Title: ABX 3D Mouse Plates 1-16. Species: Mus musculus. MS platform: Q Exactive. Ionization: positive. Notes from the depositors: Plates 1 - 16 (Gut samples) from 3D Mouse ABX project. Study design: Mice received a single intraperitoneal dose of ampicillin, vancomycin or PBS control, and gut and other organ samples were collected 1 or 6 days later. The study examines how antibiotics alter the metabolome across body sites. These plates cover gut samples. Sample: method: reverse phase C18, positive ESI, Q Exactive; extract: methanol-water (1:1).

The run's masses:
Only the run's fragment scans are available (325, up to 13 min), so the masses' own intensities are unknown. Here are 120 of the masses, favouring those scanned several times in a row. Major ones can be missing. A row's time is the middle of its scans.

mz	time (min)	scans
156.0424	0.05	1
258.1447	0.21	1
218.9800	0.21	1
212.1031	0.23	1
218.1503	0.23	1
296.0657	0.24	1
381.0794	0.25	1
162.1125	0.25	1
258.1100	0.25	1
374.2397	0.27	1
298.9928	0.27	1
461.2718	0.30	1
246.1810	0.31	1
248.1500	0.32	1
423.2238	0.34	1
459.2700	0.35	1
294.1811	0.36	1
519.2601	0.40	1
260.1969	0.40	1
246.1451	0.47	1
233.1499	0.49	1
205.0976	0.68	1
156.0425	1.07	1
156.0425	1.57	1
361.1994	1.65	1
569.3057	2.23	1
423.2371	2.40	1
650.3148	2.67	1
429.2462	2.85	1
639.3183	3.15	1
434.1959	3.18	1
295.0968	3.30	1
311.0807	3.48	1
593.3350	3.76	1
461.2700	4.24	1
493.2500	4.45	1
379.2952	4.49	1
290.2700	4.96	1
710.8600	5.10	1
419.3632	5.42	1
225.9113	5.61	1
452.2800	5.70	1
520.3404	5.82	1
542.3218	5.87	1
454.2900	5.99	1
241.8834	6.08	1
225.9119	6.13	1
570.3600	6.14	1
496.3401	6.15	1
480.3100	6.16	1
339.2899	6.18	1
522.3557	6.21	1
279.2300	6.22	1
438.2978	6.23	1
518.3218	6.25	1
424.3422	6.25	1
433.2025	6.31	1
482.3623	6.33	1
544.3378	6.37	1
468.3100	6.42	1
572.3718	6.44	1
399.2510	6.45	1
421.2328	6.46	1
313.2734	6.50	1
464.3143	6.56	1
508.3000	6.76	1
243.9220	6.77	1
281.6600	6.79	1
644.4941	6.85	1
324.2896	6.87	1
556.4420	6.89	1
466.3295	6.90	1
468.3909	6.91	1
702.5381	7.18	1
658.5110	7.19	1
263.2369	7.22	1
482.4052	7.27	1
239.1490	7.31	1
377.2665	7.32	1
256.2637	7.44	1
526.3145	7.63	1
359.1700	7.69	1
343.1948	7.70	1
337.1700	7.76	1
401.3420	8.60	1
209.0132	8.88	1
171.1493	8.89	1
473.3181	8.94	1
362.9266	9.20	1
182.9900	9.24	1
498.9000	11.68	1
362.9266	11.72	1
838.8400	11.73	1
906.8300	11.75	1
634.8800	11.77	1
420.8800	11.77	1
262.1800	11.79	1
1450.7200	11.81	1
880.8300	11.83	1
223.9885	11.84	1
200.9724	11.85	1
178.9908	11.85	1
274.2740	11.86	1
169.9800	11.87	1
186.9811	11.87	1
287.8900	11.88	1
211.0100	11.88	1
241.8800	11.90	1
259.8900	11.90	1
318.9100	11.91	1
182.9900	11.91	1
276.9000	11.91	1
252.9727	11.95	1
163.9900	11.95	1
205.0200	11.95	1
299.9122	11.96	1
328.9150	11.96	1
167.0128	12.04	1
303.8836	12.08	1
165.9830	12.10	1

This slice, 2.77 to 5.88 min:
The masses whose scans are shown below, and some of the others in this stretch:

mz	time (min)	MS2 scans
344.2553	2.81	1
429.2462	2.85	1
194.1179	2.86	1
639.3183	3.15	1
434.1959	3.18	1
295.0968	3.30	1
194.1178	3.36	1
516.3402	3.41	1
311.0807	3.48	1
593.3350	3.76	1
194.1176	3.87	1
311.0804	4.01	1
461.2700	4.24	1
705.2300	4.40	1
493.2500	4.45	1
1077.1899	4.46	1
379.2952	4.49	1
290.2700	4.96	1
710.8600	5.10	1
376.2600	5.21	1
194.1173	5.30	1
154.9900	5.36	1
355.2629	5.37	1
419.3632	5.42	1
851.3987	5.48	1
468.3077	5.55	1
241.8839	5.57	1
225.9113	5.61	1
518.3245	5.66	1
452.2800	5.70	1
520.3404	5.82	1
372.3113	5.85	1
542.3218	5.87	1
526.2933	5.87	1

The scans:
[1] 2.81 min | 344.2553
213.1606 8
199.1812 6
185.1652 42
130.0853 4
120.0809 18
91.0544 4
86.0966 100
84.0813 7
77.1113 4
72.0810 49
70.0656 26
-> C17H34N3O4+; most likely C17H33N3O4 as [M+H]+. No structure assigned. Confidence 0.96. Likely class: Polypeptides.
Structure candidates for C17H33N3O4 [M+H]+, most likely first: 0.06 Val-Ile-Ile, CCC(C)C(NC(=O)C(NC(=O)C(N)C(C)C)C(C)CC)C(=O)O | 0.04 Val-Ile-Leu, CCC(C)C(NC(=O)C(N)C(C)C)C(=O)NC(CC(C)C)C(=O)O | 0.03 Val-Leu-Ile, CCC(C)C(NC(=O)C(CC(C)C)NC(=O)C(N)C(C)C)C(=O)O | 0.87 none of these
Peak formulas, by exact mass: 213.1606 C11H21N2O2+ (loss of C6H13NO2) | 199.1812 C11H23N2O+ (loss of C6H11NO3) | 185.1652 C10H21N2O+ (loss of C7H13NO3) | 120.0809 C8H10N+ | 91.0544 C7H7+ | 86.0966 C5H12N+ | 84.0813 C5H10N+ | 72.0810 C4H10N+ | 70.0656 C4H8N+

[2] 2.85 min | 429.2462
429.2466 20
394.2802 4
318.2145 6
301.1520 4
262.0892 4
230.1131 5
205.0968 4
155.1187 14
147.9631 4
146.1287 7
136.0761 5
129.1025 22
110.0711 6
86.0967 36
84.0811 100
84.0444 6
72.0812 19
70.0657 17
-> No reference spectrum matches. Formula candidates: C18H33N6O6+ 0.11. Low-mass fragments fit 155.1187 C8H15N2O+, 146.1287 C6H16N3O+, 136.0761 C8H10NO+, 129.1025 C6H13N2O+, 110.0711 C5H8N3+, 86.0967 C5H12N+, 84.0811 C5H10N+, 84.0444 C4H6NO+, 72.0812 C4H10N+, 70.0657 C4H8N+. Often a marker: 86.0967 (leucine or isoleucine immonium), 84.0811 (lysine or pipecolate immonium), 70.0657 (proline immonium); isomers are possible.

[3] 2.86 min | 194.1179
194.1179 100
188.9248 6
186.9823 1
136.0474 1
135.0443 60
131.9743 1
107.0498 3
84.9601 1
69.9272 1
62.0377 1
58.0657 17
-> [M]+ of C11H16NO2; best candidate, uncertain: (4-carboxyphenyl)methyl-trimethylazanium, C[N+](C)(C)Cc1ccc(C(=O)O)cc1. Confidence 0.57.
Structure candidates for C11H16NO2 [M]+, most likely first: 0.57 (4-carboxyphenyl)methyl-trimethylazanium, C[N+](C)(C)Cc1ccc(C(=O)O)cc1 | 0.06 (3-carboxyphenyl)methyl-trimethylazanium, C[N+](C)(C)Cc1cccc(C(=O)O)c1 | 0.37 none of these
Peak formulas, by exact mass: 194.1179 precursor | 135.0443 C8H7O2+ (loss of C3H9N) | 107.0498 C7H7O+ (loss of C4H9NO) | 58.0657 C3H8N+ (loss of C8H8O2)

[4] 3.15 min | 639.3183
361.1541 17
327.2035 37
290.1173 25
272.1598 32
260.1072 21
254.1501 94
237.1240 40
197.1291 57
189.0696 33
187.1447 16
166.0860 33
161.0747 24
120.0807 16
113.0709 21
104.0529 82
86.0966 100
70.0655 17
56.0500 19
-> C29H47N6O8S+; most likely C29H46N6O8S as [M+H]+. No structure assigned. Confidence 0.76.
Peak formulas, by exact mass: 361.1541 C14H25N4O5S+ | 254.1501 C12H20N3O3+ | 237.1240 C12H17N2O3+ | 197.1291 C10H17N2O2+ | 187.1447 C9H19N2O2+ | 166.0860 C9H12NO2+ | 161.0747 C6H13N2OS+ | 120.0807 C8H10N+ | 113.0709 C5H9N2O+ | 104.0529 C4H10NS+ | 86.0966 C5H12N+ | 70.0655 C4H8N+ | 56.0500 C3H6N+

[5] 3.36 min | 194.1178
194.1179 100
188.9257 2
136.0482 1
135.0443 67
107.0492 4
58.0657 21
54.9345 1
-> [M]+ of C11H16NO2; best candidate, uncertain: (4-carboxyphenyl)methyl-trimethylazanium, C[N+](C)(C)Cc1ccc(C(=O)O)cc1. Confidence 0.58.
Structure candidates for C11H16NO2 [M]+, most likely first: 0.58 (4-carboxyphenyl)methyl-trimethylazanium, C[N+](C)(C)Cc1ccc(C(=O)O)cc1 | 0.06 (3-carboxyphenyl)methyl-trimethylazanium, C[N+](C)(C)Cc1cccc(C(=O)O)c1 | 0.36 none of these
Peak formulas, by exact mass: 194.1179 precursor | 135.0443 C8H7O2+ (loss of C3H9N) | 107.0492 C7H7O+ (loss of C4H9NO) | 58.0657 C3H8N+ (loss of C8H8O2)

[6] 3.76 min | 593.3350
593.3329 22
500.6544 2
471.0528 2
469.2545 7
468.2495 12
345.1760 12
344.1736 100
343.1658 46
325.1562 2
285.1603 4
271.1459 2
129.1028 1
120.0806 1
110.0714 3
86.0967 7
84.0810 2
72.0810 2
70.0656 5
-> C33H45N4O6+; most likely C33H44N4O6 as [M+H]+. No structure assigned. Confidence 0.74. Likely class: Tetrapyrroles and derivatives.
Structure candidates for C33H44N4O6 [M+H]+, most likely first: 0.16 CCC1=C(C)C(Cc2[nH]c(C=C3N=C(CC4NC(=O)C(C)C4CC)C(C)=C3CCC(=O)O)c(CCC(=O)O)c2C)NC1=O (in silico) | 0.84 none of these
Peak formulas, by exact mass: 593.3329 precursor | 468.2495 C26H34N3O5+ (loss of C7H11NO) | 344.1736 C19H24N2O4+• | 343.1658 C19H23N2O4+ | 285.1603 C17H21N2O2+ | 86.0967 C5H12N+ | 70.0656 C4H8N+

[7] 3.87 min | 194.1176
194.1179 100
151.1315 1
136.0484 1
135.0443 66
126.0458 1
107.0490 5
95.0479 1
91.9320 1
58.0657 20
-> [M]+ of C11H16NO2; best candidate, uncertain: (4-carboxyphenyl)methyl-trimethylazanium, C[N+](C)(C)Cc1ccc(C(=O)O)cc1. Confidence 0.58.
Structure candidates for C11H16NO2 [M]+, most likely first: 0.58 (4-carboxyphenyl)methyl-trimethylazanium, C[N+](C)(C)Cc1ccc(C(=O)O)cc1 | 0.06 (3-carboxyphenyl)methyl-trimethylazanium, C[N+](C)(C)Cc1cccc(C(=O)O)c1 | 0.36 none of these
Peak formulas, by exact mass: 194.1179 precursor | 135.0443 C8H7O2+ (loss of C3H9N) | 107.0490 C7H7O+ (loss of C4H9NO) | 58.0657 C3H8N+ (loss of C8H8O2)

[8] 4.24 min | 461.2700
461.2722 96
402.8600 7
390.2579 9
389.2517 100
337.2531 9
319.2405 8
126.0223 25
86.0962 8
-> C21H42NaO9+; most likely C21H42O9 as [M+Na]+. No structure assigned. This scan alone may not settle the call. Confidence 0.75.
Structure candidates for C21H42O9 [M+Na]+, most likely first: 0.28 CCCCCCOCCOCCOCCOCCOCCOCCOCCC(=O)O | 0.12 CC(O)COC(C)COC(C)COC(C)COC(C)COC(C)COCCC(=O)O | 0.60 none of these
Peak formulas, by exact mass: 461.2722 precursor | 389.2517 C18H38NaO7+ (loss of C3H4O2)

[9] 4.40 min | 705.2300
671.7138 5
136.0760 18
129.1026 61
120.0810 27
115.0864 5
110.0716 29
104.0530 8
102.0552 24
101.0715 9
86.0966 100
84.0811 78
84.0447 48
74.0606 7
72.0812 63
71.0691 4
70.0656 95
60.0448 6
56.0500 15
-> Best formula C25H44N4O15S2 as [M+H]+; not identified further.
Peak formulas, by exact mass: 136.0760 C8H10NO+ | 129.1026 C6H13N2O+ | 120.0810 C8H10N+ | 115.0864 C5H11N2O+ | 110.0716 C5H8N3+ | 104.0530 C4H10NS+ | 102.0552 C4H8NO2+ | 101.0715 C4H9N2O+ | 86.0966 C5H12N+ | 84.0811 C5H10N+ | 84.0447 C4H6NO+ | 74.0606 C3H8NO+ | 72.0812 C4H10N+ | 70.0656 C4H8N+ | 60.0448 C2H6NO+ | 56.0500 C3H6N+

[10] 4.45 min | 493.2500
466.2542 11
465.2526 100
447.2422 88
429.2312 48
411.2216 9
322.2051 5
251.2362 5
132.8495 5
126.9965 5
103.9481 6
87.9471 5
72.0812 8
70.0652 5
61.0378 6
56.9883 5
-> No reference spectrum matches. Formula candidates: C32H33N2O3+ 0.69. Top candidate: [M+H]+ of C32H32N2O3. Under C32H33N2O3+: fragments: 465.2526 C31H33N2O2+, 447.2422 C31H31N2O+, 72.0812 C4H10N+, 70.0652 C4H8N+.

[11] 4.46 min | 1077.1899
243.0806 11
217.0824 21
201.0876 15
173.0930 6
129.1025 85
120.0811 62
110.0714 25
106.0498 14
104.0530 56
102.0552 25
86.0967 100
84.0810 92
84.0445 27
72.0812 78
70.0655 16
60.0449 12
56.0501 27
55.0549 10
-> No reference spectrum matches. Formula: undetermined. Low-mass fragments fit 129.1025 C6H13N2O+, 120.0811 C8H10N+, 110.0714 C5H8N3+, 106.0498 C3H8NO3+, 102.0552 C4H8NO2+, 86.0967 C5H12N+, 84.0810 C5H10N+, 84.0445 C4H6NO+, 72.0812 C4H10N+, 70.0655 C4H8N+, 60.0449 C2H6NO+, 56.0501 C3H6N+, 55.0549 C4H7+. Often a marker: 120.0811 (phenylalanine immonium), 110.0714 (histidine immonium), 86.0967 (leucine or isoleucine immonium); isomers are possible.

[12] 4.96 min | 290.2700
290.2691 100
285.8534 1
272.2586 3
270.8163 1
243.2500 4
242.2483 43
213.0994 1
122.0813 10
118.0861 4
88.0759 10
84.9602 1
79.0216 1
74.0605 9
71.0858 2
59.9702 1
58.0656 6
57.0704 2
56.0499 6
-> C16H36NO3+; most likely C16H35NO3 as [M+H]+. No structure assigned. Confidence 0.90. Likely class: Organonitrogen compounds.
Structure candidates for C16H35NO3 [M+H]+, most likely first: 0.49 N,N-bis(2-hydroxyethyl)dodecan-1-amine oxide, CCCCCCCCCCCC[N+]([O-])(CCO)CCO | 0.51 none of these
Peak formulas, by exact mass: 290.2691 precursor | 272.2586 C16H34NO2+ (loss of H2O) | 242.2483 C15H32NO+ (loss of CH4O2) | 122.0813 C4H12NO3+ (loss of C12H24) | 118.0861 C5H12NO2+ (loss of C11H24O) | 88.0759 C4H10NO+ | 74.0605 C3H8NO+ | 71.0858 C5H11+ | 58.0656 C3H8N+ | 57.0704 C4H9+ | 56.0499 C3H6N+

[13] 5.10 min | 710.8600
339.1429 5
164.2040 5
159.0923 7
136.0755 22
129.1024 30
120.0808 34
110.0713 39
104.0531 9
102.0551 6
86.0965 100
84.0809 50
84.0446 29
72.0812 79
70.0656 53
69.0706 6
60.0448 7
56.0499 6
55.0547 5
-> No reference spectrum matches. Formula: undetermined. Low-mass fragments fit 159.0923 C10H11N2+, 129.1024 C6H13N2O+, 120.0808 C8H10N+, 110.0713 C5H8N3+, 102.0551 C4H8NO2+, 86.0965 C5H12N+, 84.0809 C5H10N+, 84.0446 C4H6NO+, 72.0812 C4H10N+, 70.0656 C4H8N+, 69.0706 C5H9+, 60.0448 C2H6NO+, 56.0499 C3H6N+, 55.0547 C4H7+. Often a marker: 120.0808 (phenylalanine immonium), 110.0713 (histidine immonium), 86.0965 (leucine or isoleucine immonium); isomers are possible.

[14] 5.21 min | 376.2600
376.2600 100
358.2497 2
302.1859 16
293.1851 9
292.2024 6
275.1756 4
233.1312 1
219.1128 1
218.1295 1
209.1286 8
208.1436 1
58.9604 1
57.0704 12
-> Likely CC(C)(C)C(=O)Nc1cc(NC(=O)C(C)(C)C)cc(NC(=O)C(C)(C)C)c1 (C21H33N3O3, [M+H]+). Confidence 0.74.
Structure candidates for C21H33N3O3 [M+H]+, most likely first: 0.74 CC(C)(C)C(=O)Nc1cc(NC(=O)C(C)(C)C)cc(NC(=O)C(C)(C)C)c1 | 0.26 none of these
Peak formulas, by exact mass: 376.2600 precursor | 358.2497 C21H32N3O2+ (loss of H2O) | 302.1859 C17H24N3O2+ (loss of C4H10O) | 293.1851 C16H25N2O3+ (loss of C5H9N) | 292.2024 C16H26N3O2+ from *Nc1cc(NC(=O)C(C)(C)C)cc(NC(=O)C(C)(C)C)c1 | 275.1756 C16H23N2O2+ from *c1cc(NC(=O)C(C)(C)C)cc(NC(=O)C(C)(C)C)c1 | 219.1128 C12H15N2O2+ (loss of C9H19NO) | 218.1295 C12H16N3O+ (loss of C9H18O2) | 209.1286 C11H17N2O2+ (loss of C10H17NO) | 57.0704 C4H9+ from *C(C)(C)C

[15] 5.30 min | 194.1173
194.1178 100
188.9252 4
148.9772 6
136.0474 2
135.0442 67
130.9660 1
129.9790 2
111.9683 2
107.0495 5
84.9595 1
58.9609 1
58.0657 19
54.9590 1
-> [M]+ of C11H16NO2; best candidate, uncertain: (4-carboxyphenyl)methyl-trimethylazanium, C[N+](C)(C)Cc1ccc(C(=O)O)cc1. Confidence 0.57.
Structure candidates for C11H16NO2 [M]+, most likely first: 0.57 (4-carboxyphenyl)methyl-trimethylazanium, C[N+](C)(C)Cc1ccc(C(=O)O)cc1 | 0.06 (3-carboxyphenyl)methyl-trimethylazanium, C[N+](C)(C)Cc1cccc(C(=O)O)c1 | 0.37 none of these
Peak formulas, by exact mass: 194.1178 precursor | 135.0442 C8H7O2+ (loss of C3H9N) | 107.0495 C7H7O+ (loss of C4H9NO) | 58.0657 C3H8N+ (loss of C8H8O2)

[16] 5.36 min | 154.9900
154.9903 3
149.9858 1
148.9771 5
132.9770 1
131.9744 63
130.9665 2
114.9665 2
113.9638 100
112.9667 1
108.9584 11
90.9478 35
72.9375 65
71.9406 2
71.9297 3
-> Likely inorganic or metal-containing ion. Confidence 0.80.

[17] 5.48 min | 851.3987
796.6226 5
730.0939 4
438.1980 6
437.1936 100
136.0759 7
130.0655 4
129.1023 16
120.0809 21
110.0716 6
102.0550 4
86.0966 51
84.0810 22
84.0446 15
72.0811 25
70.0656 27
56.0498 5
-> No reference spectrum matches. Formula: undetermined. Low-mass fragments fit 136.0759 C8H10NO+, 120.0809 C8H10N+, 86.0966 C5H12N+, 84.0810 C5H10N+, 84.0446 C4H6NO+, 72.0811 C4H10N+, 70.0656 C4H8N+. Often a marker: 120.0809 (phenylalanine immonium), 86.0966 (leucine or isoleucine immonium), 84.0810 (lysine or pipecolate immonium); isomers are possible.

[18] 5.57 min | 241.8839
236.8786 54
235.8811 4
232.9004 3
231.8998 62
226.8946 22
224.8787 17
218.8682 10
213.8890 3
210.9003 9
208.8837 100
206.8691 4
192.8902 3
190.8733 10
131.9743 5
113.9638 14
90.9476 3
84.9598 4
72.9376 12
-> Likely inorganic or metal-containing ion. Confidence 0.80.

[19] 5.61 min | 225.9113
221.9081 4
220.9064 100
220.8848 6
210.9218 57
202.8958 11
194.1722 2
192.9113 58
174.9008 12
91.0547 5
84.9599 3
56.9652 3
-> Likely inorganic or metal-containing ion. Confidence 0.80.

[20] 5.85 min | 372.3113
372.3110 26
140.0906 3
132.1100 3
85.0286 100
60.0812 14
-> Composition C21H42NO4+; not identified further. Confidence 0.97. Likely class: Fatty Acyls.
Peak formulas, by exact mass: 372.3110 precursor | 85.0286 C4H5O2+ | 60.0812 C3H10N+

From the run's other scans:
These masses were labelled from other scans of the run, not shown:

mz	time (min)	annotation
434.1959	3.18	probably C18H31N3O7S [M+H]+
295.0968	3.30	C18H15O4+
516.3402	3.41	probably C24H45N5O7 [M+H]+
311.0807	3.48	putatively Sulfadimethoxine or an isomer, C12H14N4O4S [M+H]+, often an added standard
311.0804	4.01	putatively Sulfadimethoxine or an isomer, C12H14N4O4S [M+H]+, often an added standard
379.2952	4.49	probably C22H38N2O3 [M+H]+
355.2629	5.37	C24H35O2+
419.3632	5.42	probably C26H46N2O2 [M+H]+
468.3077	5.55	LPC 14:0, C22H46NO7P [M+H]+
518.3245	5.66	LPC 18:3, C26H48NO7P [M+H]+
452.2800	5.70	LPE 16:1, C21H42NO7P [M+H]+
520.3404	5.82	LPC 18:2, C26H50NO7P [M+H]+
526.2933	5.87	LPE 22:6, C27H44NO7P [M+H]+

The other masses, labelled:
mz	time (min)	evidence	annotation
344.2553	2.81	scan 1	probably C17H33N3O4 [M+H]+
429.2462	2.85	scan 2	unknown
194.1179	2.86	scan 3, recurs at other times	tentatively (4-carboxyphenyl)methyl-trimethylazanium, C11H16NO2 [M]+, usually a lab contaminant (perhaps background, or a peak's tail)
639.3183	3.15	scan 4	probably C29H46N6O8S [M+H]+
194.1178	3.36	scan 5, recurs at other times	tentatively (4-carboxyphenyl)methyl-trimethylazanium, C11H16NO2 [M]+, usually a lab contaminant (perhaps background, or a peak's tail)
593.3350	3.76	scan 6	probably C33H44N4O6 [M+H]+
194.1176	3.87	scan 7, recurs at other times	tentatively (4-carboxyphenyl)methyl-trimethylazanium, C11H16NO2 [M]+, usually a lab contaminant (perhaps background, or a peak's tail)
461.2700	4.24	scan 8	probably C21H42O9 [M+Na]+
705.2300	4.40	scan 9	probably C25H44N4O15S2 [M+H]+
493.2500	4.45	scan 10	unknown
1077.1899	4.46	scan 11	unknown
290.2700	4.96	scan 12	probably C16H35NO3 [M+H]+
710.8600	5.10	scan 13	unknown
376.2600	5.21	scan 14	likely CC(C)(C)C(=O)Nc1cc(NC(=O)C(C)(C)C)cc(NC(=O)C(C)(C)C)c1, C21H33N3O3 [M+H]+, usually a lab contaminant
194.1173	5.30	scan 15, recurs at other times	tentatively (4-carboxyphenyl)methyl-trimethylazanium, C11H16NO2 [M]+, usually a lab contaminant (perhaps background, or a peak's tail)
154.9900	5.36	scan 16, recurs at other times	probably an inorganic or metal-containing ion (perhaps background, or a peak's tail)
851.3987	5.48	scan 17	unknown
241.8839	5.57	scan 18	probably an inorganic or metal-containing ion
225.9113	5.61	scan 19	probably an inorganic or metal-containing ion
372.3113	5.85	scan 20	C21H42NO4+
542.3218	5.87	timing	probably [M+Na]+ of the molecule that gives 520.3404 (LPC 18:2)

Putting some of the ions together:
- At 5.82 min, 2 masses probably come from one molecule, LPC 18:2 (C26H50NO7P): 520.3404 [M+H]+ and 542.3218 [M+Na]+.